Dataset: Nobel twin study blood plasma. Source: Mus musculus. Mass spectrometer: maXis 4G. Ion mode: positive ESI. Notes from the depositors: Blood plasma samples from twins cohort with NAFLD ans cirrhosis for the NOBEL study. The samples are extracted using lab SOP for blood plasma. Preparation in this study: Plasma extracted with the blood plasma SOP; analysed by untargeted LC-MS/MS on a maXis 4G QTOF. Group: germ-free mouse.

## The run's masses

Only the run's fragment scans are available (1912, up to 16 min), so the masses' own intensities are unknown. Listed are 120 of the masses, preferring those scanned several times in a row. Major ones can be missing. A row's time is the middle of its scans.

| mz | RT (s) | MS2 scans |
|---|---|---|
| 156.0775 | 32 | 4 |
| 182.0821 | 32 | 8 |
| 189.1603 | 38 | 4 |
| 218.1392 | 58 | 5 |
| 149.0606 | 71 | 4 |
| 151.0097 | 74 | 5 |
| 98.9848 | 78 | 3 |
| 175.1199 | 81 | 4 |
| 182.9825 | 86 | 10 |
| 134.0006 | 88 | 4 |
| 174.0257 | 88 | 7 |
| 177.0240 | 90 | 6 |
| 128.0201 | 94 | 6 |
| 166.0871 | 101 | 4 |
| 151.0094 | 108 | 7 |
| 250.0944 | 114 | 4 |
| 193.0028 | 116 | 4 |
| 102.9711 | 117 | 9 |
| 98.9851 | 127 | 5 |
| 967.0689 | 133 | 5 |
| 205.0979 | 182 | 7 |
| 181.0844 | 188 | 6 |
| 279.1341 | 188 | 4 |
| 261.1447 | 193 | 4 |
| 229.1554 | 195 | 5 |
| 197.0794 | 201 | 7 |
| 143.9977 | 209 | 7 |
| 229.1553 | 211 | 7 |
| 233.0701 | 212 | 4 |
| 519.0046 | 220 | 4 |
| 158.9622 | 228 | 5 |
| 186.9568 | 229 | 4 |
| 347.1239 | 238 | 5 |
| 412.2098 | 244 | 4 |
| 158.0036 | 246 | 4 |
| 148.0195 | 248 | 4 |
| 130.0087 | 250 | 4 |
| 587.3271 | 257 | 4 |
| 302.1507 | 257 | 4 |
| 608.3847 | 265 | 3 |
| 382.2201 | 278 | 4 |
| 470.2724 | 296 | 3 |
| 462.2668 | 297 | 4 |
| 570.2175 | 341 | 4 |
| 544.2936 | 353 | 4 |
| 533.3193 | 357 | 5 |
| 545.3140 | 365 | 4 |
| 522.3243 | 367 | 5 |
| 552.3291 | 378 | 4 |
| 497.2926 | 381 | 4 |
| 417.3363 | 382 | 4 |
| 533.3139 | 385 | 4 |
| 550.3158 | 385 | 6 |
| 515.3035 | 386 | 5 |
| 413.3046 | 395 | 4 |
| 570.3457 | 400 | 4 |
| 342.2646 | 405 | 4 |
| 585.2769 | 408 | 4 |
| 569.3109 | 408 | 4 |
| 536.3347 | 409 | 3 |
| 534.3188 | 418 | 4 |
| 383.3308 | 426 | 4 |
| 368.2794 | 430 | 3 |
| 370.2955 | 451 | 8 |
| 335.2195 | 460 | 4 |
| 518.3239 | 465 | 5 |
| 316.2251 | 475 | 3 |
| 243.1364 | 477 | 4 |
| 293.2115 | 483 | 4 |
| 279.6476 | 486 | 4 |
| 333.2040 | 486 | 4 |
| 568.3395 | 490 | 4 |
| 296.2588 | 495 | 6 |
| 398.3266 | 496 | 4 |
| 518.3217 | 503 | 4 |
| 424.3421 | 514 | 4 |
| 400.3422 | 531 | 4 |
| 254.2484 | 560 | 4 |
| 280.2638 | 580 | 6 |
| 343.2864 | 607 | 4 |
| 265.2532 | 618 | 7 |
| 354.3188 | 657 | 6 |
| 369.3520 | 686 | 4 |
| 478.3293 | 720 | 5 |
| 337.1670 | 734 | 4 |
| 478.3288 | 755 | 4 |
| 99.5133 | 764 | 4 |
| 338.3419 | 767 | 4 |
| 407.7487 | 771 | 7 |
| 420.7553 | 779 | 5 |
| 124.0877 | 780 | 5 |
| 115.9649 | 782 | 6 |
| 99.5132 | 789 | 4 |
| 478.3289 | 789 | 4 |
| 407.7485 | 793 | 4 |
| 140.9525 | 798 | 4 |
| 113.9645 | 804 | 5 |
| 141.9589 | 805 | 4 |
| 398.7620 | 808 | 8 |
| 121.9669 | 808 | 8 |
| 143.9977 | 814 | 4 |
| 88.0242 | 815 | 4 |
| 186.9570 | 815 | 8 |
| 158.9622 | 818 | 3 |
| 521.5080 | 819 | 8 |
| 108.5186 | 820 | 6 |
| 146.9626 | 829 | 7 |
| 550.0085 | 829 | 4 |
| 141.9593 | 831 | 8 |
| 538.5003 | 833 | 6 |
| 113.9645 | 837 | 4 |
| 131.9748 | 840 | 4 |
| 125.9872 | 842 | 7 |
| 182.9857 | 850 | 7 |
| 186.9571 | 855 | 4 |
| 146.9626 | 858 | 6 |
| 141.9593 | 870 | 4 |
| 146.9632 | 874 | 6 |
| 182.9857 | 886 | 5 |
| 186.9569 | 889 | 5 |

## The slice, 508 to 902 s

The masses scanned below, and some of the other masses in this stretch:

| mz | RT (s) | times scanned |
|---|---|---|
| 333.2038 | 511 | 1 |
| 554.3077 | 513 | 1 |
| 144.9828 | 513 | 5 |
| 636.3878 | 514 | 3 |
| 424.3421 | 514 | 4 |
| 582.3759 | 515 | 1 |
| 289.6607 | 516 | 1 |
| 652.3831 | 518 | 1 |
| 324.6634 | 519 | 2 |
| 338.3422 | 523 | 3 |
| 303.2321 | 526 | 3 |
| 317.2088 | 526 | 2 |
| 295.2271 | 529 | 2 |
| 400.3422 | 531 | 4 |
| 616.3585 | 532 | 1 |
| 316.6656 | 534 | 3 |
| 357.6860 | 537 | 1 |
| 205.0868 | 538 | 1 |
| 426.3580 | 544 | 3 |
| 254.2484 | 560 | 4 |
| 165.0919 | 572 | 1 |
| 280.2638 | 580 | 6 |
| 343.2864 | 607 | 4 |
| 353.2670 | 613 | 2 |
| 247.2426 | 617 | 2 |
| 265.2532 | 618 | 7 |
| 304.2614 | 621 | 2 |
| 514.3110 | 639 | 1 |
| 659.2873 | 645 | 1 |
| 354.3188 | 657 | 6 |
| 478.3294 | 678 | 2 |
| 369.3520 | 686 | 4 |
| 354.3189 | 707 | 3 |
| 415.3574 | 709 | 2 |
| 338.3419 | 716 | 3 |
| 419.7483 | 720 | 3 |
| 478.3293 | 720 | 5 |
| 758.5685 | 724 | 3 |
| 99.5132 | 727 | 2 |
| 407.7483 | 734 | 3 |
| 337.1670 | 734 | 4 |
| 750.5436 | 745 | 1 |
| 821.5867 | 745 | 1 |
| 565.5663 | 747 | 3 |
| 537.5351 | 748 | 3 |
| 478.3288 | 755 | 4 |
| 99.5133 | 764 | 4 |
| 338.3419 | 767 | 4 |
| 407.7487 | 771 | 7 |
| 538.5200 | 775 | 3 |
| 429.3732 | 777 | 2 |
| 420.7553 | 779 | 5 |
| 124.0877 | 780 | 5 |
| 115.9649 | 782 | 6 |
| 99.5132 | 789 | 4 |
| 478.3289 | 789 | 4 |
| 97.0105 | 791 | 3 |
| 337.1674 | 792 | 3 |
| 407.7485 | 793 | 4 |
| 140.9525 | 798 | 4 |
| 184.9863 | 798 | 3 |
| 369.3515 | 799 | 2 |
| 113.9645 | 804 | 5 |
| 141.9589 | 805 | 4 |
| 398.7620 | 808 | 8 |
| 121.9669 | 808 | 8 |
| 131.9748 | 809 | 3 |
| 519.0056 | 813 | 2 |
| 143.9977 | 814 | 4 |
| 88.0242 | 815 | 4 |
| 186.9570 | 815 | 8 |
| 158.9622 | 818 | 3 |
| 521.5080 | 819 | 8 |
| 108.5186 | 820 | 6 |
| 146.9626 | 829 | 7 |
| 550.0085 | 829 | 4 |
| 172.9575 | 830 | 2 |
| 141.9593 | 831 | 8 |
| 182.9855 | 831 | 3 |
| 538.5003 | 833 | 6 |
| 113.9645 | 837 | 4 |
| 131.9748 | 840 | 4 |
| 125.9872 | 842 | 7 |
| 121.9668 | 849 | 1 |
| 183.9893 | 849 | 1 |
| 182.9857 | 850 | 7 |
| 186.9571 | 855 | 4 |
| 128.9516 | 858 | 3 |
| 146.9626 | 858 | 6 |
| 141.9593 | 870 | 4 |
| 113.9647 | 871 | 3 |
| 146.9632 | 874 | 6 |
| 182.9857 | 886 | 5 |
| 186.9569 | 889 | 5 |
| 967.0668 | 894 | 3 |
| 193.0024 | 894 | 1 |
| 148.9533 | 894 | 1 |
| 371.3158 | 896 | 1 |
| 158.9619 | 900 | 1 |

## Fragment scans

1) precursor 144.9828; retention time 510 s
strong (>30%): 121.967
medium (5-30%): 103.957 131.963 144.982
Tentative composition C5H2N2NaS+. This spectrum alone may not be enough to confirm it. Much of the strong signal is not assigned to this ion.

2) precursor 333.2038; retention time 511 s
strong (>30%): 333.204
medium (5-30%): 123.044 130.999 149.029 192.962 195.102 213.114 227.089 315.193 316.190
Tentative composition C18H30NaO4+.

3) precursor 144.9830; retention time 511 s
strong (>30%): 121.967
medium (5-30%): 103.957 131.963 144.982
Likely inorganic or metal-containing ion. This scan alone may not settle the call.

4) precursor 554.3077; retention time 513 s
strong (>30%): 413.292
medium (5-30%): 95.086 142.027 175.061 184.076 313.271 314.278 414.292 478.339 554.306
Tentative composition C25H49NO10P+.

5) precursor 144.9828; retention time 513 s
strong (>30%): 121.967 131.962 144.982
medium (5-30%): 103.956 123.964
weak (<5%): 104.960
Tentative composition C5H2N2NaS+. This spectrum alone may not be enough to confirm it. Much of the strong signal is not assigned to this ion.

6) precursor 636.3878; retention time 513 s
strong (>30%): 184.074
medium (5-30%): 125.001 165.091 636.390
Tentative composition C31H59NO10P+.

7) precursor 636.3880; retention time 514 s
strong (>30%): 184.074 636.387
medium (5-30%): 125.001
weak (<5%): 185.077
Tentative composition C31H59NO10P+.

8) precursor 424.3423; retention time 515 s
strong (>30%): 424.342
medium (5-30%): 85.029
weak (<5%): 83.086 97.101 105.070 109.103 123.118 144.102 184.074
Peaks explained: 144.102 C7H14NO2+, 85.029 C4H5O2+. Ion formula C25H46NO4+; adduct and structure open.

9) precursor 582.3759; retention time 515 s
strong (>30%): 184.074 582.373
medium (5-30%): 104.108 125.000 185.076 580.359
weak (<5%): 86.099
Assigned ions: 184.074 C5H15NO4P+, 125.000 C2H6O4P+. C28H57NO9P+; most likely C28H56NO9P as [M+H]+. No structure assigned.

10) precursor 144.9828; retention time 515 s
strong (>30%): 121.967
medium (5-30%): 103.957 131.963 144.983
Tentative composition C5H2N2NaS+. This spectrum alone may not be enough to confirm it. Much of the strong signal is not assigned to this ion.

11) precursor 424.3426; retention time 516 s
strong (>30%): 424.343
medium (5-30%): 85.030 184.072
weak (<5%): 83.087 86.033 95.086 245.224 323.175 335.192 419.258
By mass alone: 95.086 C7H11+.

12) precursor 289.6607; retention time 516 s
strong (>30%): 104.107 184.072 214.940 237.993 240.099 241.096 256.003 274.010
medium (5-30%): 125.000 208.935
No annotation.

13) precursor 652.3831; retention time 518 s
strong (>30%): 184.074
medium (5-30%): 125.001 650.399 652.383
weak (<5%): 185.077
Tentative composition C31H59NO11P+.

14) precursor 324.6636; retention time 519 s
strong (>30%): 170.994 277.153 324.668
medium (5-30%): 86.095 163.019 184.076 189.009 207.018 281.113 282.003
No confident match or formula.

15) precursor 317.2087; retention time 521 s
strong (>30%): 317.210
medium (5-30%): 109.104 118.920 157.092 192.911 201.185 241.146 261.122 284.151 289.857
Ion formula C18H30NaO3+; adduct and structure open. This ion alone may not settle the call.

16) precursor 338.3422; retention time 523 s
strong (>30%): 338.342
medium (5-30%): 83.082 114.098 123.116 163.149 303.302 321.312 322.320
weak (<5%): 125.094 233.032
Tentative composition C22H44NO+.

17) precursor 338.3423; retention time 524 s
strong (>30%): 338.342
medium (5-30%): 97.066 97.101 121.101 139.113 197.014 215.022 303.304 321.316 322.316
Peaks explained: 321.316 C22H41O+, 97.101 C7H13+. Likely the lipid FA 22:1 amide (C22H43NO, [M+H]+).

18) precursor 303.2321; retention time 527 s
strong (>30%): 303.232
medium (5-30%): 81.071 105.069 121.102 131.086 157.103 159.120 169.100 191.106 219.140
Fragments: 219.140 C14H19O2+, 157.103 C12H13+, 131.086 C10H11+, 121.102 C9H13+, 81.071 C6H9+. Ion formula C20H31O2+; adduct and structure open.

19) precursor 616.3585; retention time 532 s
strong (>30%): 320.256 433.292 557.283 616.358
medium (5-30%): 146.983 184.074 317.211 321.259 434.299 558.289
Likely the lipid PC 21:1;O (C29H56NO9P, [M+Na]+).

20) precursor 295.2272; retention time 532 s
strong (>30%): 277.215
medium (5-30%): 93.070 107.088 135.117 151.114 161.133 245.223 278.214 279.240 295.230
Ion formula C18H31O3+; adduct and structure open.

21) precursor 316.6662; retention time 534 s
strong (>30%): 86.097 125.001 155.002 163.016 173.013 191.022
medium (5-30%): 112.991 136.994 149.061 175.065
By mass alone: 86.097 C5H12N+.

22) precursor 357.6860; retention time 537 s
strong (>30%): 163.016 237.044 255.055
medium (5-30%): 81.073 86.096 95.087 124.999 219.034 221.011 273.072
By mass alone: 86.096 C5H12N+.

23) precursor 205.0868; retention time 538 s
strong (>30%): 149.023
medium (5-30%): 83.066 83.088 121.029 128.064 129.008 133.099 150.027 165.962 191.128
Tentative composition C12H13O3+. This spectrum alone may not be enough to confirm it.

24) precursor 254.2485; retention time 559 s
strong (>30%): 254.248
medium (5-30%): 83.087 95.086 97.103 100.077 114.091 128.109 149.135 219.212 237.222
C16H32NO+; most likely C16H31NO as [M+H]+. No structure assigned.

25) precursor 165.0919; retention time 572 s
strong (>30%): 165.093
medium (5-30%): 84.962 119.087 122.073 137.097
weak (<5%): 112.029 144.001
Tentative composition C10H13O2+. This scan alone may not settle the call.

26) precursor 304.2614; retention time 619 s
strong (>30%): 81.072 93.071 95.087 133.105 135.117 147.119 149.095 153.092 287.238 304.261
Ion formula C18H35NNaO+; adduct and structure open. This ion alone may not settle the call.

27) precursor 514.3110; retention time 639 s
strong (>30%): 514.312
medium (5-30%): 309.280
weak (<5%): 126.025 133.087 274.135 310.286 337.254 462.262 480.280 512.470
By mass alone: 133.087 C6H13O3+.

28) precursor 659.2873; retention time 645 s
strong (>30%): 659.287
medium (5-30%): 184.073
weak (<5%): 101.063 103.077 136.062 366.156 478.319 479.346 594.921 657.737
By mass alone: 103.077 C5H11O2+.

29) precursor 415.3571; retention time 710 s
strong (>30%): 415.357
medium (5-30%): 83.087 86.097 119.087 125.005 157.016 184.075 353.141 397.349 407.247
Losses from the precursor: H2O to 397.349. By mass alone: 119.087 C9H11+, 86.097 C5H12N+.

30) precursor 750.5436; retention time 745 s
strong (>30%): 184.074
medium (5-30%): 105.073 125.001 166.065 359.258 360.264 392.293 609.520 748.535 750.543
Fragment formulas: 392.293 C20H43NO4P+, 359.258 C23H35O3+, 184.074 C5H15NO4P+, 166.065 C12H8N+, 125.001 C2H6O4P+. Tentative composition C43H77NO7P+.

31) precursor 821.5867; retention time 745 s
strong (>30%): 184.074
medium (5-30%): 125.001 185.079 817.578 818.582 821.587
Tentative composition C47H83NO8P+.

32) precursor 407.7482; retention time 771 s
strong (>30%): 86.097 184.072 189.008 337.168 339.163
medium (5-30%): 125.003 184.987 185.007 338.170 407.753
By mass alone: 86.097 C5H12N+.

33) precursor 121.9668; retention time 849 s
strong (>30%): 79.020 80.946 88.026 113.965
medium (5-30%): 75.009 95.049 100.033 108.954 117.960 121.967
Likely inorganic or metal-containing ion. This scan alone may not settle the call.

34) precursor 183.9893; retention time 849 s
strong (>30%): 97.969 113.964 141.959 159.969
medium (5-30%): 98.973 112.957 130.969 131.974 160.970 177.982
Likely inorganic or metal-containing ion.

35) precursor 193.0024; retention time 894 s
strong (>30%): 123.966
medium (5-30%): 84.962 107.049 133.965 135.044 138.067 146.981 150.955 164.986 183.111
Likely inorganic or metal-containing ion.

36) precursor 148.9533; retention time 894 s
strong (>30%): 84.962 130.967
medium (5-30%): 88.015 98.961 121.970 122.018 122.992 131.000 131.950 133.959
Likely inorganic or metal-containing ion.

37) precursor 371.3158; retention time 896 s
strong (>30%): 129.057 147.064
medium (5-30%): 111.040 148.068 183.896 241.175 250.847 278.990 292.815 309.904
Tentative composition C22H43O4+. Much of the strong signal is not assigned to this ion.

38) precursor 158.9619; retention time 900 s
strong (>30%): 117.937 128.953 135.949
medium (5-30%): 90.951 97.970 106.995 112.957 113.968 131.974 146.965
Likely salt cluster ion.

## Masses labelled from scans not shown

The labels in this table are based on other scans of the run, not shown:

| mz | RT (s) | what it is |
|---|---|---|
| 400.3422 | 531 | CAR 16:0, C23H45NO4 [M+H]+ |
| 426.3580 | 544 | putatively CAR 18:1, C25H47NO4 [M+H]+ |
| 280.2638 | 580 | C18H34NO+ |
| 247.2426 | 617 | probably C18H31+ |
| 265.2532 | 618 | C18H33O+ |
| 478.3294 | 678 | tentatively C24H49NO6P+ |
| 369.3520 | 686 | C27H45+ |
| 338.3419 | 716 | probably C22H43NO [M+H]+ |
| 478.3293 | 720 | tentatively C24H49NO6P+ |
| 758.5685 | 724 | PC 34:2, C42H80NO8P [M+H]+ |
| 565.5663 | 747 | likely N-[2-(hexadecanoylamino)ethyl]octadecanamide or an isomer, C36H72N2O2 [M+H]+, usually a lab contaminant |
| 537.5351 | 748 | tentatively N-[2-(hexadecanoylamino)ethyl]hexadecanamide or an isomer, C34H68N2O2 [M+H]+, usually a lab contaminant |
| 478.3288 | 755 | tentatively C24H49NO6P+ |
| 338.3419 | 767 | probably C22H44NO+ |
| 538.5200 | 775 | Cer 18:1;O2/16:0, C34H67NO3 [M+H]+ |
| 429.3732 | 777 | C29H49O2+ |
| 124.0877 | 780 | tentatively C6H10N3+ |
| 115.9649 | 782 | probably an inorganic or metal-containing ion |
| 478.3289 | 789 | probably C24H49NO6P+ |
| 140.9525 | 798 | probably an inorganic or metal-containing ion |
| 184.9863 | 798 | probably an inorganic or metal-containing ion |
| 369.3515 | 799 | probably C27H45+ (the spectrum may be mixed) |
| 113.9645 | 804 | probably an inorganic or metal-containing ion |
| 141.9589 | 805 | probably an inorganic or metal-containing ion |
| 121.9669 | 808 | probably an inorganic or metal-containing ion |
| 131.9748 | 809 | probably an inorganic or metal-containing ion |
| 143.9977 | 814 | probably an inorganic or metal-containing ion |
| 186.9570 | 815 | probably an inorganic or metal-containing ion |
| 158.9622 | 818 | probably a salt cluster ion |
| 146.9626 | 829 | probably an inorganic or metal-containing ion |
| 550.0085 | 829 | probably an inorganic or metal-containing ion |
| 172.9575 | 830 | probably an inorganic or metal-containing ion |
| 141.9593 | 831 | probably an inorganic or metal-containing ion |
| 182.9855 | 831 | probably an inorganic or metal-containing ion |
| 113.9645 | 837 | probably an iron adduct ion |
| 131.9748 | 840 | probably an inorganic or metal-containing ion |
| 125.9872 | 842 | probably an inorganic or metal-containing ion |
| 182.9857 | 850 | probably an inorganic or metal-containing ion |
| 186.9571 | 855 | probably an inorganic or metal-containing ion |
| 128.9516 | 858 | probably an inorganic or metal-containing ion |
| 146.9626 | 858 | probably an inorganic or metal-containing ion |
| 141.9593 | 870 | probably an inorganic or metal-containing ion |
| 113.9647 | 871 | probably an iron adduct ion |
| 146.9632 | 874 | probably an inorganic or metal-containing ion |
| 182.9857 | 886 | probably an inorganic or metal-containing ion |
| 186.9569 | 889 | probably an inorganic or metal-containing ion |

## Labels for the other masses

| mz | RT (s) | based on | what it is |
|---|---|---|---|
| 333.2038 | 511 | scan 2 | tentatively C18H30NaO4+ |
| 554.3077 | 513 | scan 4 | tentatively C25H49NO10P+ |
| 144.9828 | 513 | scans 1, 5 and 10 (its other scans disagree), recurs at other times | tentatively C5H2N2NaS+ (the spectrum may be mixed) (perhaps background, or a peak's tail) |
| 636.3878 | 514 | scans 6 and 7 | tentatively C31H59NO10P+ |
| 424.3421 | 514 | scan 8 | C25H46NO4+ |
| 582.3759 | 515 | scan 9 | probably C28H56NO9P [M+H]+ |
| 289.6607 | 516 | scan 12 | unknown |
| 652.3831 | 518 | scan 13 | tentatively C31H59NO11P+ |
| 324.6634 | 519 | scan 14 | unknown |
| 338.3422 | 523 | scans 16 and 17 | likely FA 22:1 amide, C22H43NO [M+H]+, usually a lab contaminant |
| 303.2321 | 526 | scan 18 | probably C20H31O2+ |
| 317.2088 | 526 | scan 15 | probably C18H30NaO3+ |
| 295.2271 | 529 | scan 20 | probably C18H31O3+ |
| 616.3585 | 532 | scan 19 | likely PC 21:1;O, C29H56NO9P [M+Na]+ |
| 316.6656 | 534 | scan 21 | unknown |
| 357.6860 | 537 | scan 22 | unknown |
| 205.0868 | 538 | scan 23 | tentatively C12H13O3+ |
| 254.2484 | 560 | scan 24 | probably C16H31NO [M+H]+ |
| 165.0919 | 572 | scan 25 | tentatively C10H13O2+ |
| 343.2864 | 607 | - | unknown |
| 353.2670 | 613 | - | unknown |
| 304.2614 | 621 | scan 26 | probably C18H35NNaO+ |
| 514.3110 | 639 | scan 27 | unknown |
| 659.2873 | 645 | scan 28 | unknown |
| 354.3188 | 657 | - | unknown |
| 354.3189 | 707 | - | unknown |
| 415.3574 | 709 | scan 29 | unknown |
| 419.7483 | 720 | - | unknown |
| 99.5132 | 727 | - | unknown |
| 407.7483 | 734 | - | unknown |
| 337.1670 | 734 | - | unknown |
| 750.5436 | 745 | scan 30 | tentatively C43H77NO7P+ |
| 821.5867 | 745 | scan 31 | perhaps an isotope peak of C47H83NO8P+ |
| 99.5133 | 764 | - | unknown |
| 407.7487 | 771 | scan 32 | unknown |
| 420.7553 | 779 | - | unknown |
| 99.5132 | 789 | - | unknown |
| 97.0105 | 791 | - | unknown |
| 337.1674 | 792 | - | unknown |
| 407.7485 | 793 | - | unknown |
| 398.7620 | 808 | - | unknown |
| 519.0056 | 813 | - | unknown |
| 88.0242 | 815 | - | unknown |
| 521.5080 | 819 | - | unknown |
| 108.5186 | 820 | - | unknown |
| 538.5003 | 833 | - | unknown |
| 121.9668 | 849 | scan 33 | probably an inorganic or metal-containing ion |
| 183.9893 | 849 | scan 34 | probably an inorganic or metal-containing ion |
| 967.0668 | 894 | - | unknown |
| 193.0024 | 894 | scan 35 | probably an inorganic or metal-containing ion |
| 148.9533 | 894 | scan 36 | probably an inorganic or metal-containing ion |
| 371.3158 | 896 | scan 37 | tentatively C22H43O4+ (the spectrum may be mixed) |
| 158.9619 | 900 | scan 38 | probably a salt cluster ion |